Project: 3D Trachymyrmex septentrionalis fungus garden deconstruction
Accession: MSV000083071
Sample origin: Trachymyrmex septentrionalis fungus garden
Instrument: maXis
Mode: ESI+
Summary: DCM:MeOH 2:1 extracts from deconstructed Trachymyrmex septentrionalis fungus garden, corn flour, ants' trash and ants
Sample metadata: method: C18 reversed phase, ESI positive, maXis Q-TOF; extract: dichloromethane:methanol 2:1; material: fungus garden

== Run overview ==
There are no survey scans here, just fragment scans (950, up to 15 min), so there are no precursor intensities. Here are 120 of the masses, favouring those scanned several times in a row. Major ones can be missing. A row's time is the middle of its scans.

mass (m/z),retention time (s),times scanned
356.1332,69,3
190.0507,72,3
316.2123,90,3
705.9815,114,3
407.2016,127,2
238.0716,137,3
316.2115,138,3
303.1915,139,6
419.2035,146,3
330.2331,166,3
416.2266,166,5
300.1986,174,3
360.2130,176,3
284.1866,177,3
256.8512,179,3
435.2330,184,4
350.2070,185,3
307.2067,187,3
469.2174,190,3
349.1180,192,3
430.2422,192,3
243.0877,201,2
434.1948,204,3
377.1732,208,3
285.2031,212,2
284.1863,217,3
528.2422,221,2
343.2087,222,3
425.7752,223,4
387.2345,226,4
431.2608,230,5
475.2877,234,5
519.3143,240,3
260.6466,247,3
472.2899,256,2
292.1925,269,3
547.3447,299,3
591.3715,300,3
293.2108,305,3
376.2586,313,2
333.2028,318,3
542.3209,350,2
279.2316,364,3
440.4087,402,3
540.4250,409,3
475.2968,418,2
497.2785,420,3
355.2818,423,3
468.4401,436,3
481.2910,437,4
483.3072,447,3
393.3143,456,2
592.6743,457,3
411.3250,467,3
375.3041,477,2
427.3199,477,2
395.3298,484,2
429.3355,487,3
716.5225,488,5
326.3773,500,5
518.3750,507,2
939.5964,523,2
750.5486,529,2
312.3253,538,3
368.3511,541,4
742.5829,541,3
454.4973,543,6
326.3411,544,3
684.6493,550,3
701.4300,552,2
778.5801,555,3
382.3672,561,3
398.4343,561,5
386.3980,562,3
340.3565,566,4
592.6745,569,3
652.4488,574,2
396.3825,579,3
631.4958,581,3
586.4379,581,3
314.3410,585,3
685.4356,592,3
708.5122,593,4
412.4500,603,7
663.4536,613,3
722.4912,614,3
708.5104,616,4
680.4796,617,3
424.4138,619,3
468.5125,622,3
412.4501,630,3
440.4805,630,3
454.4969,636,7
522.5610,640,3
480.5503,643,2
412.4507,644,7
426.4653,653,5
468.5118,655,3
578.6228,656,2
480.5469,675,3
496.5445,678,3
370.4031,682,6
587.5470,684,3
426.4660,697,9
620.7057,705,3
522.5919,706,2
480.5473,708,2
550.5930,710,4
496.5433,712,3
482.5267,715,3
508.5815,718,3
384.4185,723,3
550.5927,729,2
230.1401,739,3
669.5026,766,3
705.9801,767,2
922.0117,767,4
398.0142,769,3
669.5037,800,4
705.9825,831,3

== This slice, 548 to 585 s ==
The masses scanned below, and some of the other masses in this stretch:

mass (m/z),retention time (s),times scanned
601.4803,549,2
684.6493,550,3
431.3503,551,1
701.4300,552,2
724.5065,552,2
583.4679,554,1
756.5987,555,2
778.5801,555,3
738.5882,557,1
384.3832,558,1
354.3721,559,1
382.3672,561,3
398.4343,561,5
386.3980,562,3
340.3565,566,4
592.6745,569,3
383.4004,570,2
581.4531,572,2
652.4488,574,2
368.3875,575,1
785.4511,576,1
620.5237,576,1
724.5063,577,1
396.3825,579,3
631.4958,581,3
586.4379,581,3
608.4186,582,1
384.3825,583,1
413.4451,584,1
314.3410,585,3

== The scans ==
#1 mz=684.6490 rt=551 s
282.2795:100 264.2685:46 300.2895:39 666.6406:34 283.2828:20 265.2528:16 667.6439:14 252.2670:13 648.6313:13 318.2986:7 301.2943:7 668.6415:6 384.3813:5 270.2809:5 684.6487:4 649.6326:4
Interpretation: Tentatively the lipid Cer 42:0;O4 (C42H85NO5, [M+H]+).
Annotated peaks: 684.6487 = C42H86NO5+ (precursor); 666.6406 = C42H84NO4+ (loss of H2O); 648.6313 = C42H82NO3+ (loss of 2 H2O); 300.2895 = C18H38NO2+; 282.2795 = C18H36NO+; 270.2809 = C17H36NO+; 265.2528 = C18H33O+; 264.2685 = C18H34N+

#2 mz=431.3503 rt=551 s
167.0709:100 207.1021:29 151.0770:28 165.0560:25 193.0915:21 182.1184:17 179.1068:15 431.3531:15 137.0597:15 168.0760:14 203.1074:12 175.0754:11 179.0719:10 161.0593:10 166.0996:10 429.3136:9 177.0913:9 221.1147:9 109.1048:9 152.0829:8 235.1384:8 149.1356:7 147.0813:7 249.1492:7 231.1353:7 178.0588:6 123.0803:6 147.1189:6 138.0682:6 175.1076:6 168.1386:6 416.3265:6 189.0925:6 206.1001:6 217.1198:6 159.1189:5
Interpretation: Tentative composition C28H47O3+.
Chance of each structure for C28H46O3 [M+H]+: CC1=C(C)C2=C(CCC(C)(CCCC(C)CCCC(C)CCCC(C)C)O2)C(=O)C1=O (11%); CC(=CCC1=C(O)C(C)=C(C)C(=O)C1=O)CCCC(C)CCCC(C)CCCC(C)C (6%); Cc1c(O)cc2c(c1C)OC(C)(CCCC(C)CCCC(C)CCCC(C)C)CC2=O (5%); Cc1c(O)cc2c(c1C=O)OC(C)(CCCC(C)CCCC(C)CCCC(C)C)CC2 (3%); other (75%)
Annotated peaks: 431.3531 = C28H47O3+ (precursor); 249.1492 = C15H21O3+ (loss of C13H26); 207.1021 = C12H15O3+; 203.1074 = C13H15O2+; 189.0925 = C12H13O2+; 179.1068 = C11H15O2+; 179.0719 = C10H11O3+; 177.0913 = C11H13O2+; 175.0754 = C11H11O2+; 167.0709 = C9H11O3+; 165.0560 = C9H9O3+; 161.0593 = C10H9O2+; 151.0770 = C9H11O2+; 147.0813 = C10H11O+; 137.0597 = C8H9O2+; 123.0803 = C8H11O+

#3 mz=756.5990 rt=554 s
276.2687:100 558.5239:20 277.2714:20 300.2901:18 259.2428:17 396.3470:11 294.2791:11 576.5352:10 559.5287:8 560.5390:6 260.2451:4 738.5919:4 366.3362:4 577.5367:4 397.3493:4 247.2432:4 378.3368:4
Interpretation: Ion C43H82NO9+, likely [M+H]+ of C43H81NO9; structure open. Class: Sphingolipids.
Annotated peaks: 738.5919 = C43H80NO8+ (loss of H2O); 576.5352 = C37H70NO3+ (loss of C6H12O6); 560.5390 = C37H70NO2+ (loss of C6H12O7); 396.3470 = C24H46NO3+; 366.3362 = C23H44NO2+; 300.2901 = C18H38NO2+; 294.2791 = C19H36NO+; 276.2687 = C19H34N+; 259.2428 = C19H31+

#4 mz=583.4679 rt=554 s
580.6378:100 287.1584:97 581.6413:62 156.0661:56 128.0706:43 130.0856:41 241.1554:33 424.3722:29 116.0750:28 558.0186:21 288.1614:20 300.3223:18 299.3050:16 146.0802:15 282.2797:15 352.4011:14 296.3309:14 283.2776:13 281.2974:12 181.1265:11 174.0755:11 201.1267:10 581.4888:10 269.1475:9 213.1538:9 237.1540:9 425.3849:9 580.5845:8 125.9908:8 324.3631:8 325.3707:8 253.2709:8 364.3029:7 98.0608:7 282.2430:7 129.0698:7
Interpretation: Small ions: 129.0698 C10H9+, 98.0608 C5H8NO+.

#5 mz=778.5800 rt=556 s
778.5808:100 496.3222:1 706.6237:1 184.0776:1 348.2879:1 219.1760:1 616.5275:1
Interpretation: Appears at about the same time as scan 3, and together they fit one molecule, C43H81NO9, as [M+H]+ there and [M+Na]+ here. That would make the ion C43H81NNaO9+.
Annotated peaks: 778.5808 = C43H81NNaO9+ (precursor); 616.5275 = C37H71NNaO4+ (loss of C6H10O5); 348.2879 = C20H39NNaO2+; 219.1760 = C15H23O+; 184.0776 = C12H10NO+

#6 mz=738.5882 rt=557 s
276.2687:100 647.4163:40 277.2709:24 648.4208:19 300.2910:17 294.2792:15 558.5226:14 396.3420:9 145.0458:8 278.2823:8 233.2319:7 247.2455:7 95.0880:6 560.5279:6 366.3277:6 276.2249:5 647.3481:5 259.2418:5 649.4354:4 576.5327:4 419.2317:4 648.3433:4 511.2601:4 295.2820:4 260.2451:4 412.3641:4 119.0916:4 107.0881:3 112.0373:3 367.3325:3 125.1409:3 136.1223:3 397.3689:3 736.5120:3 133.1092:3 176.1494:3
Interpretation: Appears at about the same time as scan 3, and together they fit one molecule, C43H81NO9, as [M+H]+ there and [M+H-H2O]+ here. From this scan alone: Likely the lipid HexCer 37:3;O2 (C43H79NO8, [M+H]+).
Annotated peaks: 560.5279 = C33H70NO5+ (loss of C10H10O3); 300.2910 = C18H38NO2+; 294.2792 = C19H36NO+; 276.2687 = C19H34N+; 259.2418 = C19H31+

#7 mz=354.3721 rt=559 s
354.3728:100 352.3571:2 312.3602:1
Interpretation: Tentative composition C23H48NO+.

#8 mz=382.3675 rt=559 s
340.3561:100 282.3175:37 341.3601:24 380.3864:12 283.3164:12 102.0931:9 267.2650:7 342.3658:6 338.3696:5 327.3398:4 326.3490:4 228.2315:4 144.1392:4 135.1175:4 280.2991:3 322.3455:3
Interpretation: The ion is C24H48NO2+. This scan alone may not settle the call.

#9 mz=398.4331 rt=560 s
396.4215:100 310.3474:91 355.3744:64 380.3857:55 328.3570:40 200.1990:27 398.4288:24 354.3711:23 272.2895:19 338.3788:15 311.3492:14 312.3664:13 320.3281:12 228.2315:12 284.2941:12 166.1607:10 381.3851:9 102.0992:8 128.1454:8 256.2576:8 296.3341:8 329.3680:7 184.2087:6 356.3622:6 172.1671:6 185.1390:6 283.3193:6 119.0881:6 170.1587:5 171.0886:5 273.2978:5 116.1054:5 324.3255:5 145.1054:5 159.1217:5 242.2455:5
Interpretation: Tentative composition C26H56NO+. This scan alone may not settle the call.

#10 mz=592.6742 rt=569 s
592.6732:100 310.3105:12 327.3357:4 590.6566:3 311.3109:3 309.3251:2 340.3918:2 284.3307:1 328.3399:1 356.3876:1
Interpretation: Tentative composition C41H86N+.

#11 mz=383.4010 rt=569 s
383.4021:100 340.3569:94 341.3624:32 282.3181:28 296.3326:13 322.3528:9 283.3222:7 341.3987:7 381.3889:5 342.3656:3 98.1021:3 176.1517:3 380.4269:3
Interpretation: Tentative composition C24H51N2O+.
Annotated peaks: 383.4021 = C24H51N2O+ (precursor); 340.3569 = C22H46NO+ (loss of C2H5N); 296.3326 = C20H42N+ (loss of C4H9NO); 282.3181 = C19H40N+ (loss of C5H11NO)

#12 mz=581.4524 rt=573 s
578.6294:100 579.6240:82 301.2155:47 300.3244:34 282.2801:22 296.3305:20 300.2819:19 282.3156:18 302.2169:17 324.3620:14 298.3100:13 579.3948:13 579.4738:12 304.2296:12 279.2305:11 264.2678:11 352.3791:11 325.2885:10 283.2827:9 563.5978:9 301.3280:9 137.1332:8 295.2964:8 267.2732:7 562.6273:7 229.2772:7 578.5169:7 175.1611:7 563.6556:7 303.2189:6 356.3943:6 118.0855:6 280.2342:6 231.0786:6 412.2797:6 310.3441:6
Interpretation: The ion is C36H62NaO4+. This scan alone may not settle the call. Much of the strong signal is not assigned to this ion.

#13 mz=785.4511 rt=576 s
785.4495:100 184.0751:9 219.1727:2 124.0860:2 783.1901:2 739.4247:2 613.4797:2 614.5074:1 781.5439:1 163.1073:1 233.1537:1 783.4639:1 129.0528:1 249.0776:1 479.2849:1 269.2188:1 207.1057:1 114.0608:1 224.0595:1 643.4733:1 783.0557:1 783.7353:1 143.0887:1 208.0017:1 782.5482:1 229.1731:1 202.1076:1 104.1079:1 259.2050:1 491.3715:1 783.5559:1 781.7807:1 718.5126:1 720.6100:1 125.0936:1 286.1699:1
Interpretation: Small ions: 163.1073 C6H15N2O3+, 104.1079 C5H14NO+.

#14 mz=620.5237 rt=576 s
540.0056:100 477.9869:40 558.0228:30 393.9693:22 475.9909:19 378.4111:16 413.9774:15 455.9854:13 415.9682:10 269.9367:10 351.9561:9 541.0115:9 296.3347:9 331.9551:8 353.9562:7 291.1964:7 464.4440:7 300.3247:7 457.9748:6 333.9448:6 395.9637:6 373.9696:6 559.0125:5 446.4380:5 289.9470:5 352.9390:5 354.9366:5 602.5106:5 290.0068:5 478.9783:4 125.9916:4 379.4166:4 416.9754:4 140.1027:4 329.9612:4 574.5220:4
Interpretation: Tentative composition C38H70NO5+. Much of the strong signal is not assigned to this ion.

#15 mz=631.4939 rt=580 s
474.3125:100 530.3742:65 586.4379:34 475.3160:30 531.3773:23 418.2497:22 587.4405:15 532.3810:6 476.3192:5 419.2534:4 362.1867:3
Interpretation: Tentative composition C37H68NaO6+. This scan alone may not settle the call. Much of the strong signal is not assigned to this ion.

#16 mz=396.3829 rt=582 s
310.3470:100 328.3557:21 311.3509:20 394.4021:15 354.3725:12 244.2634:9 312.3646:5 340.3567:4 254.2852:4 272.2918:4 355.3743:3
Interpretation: Tentative composition C25H50NO2+.
Annotated peaks: 354.3725 = C23H48NO+ (loss of C2H2O); 340.3567 = C22H46NO+ (loss of C3H4O); 312.3646 = C21H46N+ (loss of C4H4O2); 310.3470 = C21H44N+ (loss of C4H6O2); 254.2852 = C17H36N+ (loss of C8H14O2); 244.2634 = C15H34NO+ (loss of C10H16O)

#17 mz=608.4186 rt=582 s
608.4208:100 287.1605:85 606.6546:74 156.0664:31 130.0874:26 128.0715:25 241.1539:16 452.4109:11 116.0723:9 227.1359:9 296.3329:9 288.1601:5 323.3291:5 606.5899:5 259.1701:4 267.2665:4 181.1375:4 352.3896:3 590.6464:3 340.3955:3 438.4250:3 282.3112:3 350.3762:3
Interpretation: Tentative composition C36H60NNaO3P+. Another ion of the same compound would help confirm this.

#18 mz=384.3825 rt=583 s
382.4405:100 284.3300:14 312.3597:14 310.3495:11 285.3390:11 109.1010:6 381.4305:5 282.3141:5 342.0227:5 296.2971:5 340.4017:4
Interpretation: The ion is C24H50NO2+. This scan alone may not settle the call. Much of the strong signal is not assigned to this ion.

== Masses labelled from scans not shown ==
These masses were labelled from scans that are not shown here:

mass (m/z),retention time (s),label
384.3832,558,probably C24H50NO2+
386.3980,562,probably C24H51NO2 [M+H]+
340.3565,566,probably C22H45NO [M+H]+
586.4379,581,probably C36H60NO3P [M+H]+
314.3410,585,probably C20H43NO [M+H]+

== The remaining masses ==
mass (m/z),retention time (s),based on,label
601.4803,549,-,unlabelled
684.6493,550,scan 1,"tentatively Cer 42:0;O4, C42H85NO5 [M+H]+"
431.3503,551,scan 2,tentatively C28H47O3+
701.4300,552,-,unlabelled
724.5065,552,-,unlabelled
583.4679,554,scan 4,unlabelled
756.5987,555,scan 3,probably C43H81NO9 [M+H]+
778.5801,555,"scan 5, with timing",probably [M+Na]+ of the molecule that gives 756.5987 (C43H81NO9)
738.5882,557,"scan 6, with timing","likely HexCer 37:3;O2, C43H79NO8 [M+H]+, though it may just be [M+H-H2O]+ of the molecule that gives 756.5987 (C43H81NO9)"
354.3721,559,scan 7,tentatively C23H48NO+
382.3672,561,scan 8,probably C24H48NO2+
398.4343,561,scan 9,tentatively C26H56NO+
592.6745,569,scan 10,tentatively C41H86N+
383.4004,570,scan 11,tentatively C24H51N2O+
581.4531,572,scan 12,probably C36H62NaO4+ (the spectrum may be mixed)
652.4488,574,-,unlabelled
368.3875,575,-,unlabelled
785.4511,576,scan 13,unlabelled
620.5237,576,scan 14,tentatively C38H70NO5+ (the spectrum may be mixed)
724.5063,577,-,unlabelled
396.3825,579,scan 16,tentatively C25H50NO2+
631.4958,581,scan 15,tentatively C37H68NaO6+ (the spectrum may be mixed)
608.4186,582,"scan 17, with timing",probably [M+Na]+ of the molecule that gives 586.4379 (C36H60NO3P)
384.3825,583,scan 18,probably C24H50NO2+ (the spectrum may be mixed)
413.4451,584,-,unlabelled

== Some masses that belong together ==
- At 555 s, 2 masses probably come from one molecule, C43H81NO9: 756.5987 [M+H]+ and 778.5801 [M+Na]+.
- At 581 s, 2 masses probably come from one molecule, C36H60NO3P: 586.4379 [M+H]+ and 608.4186 [M+Na]+.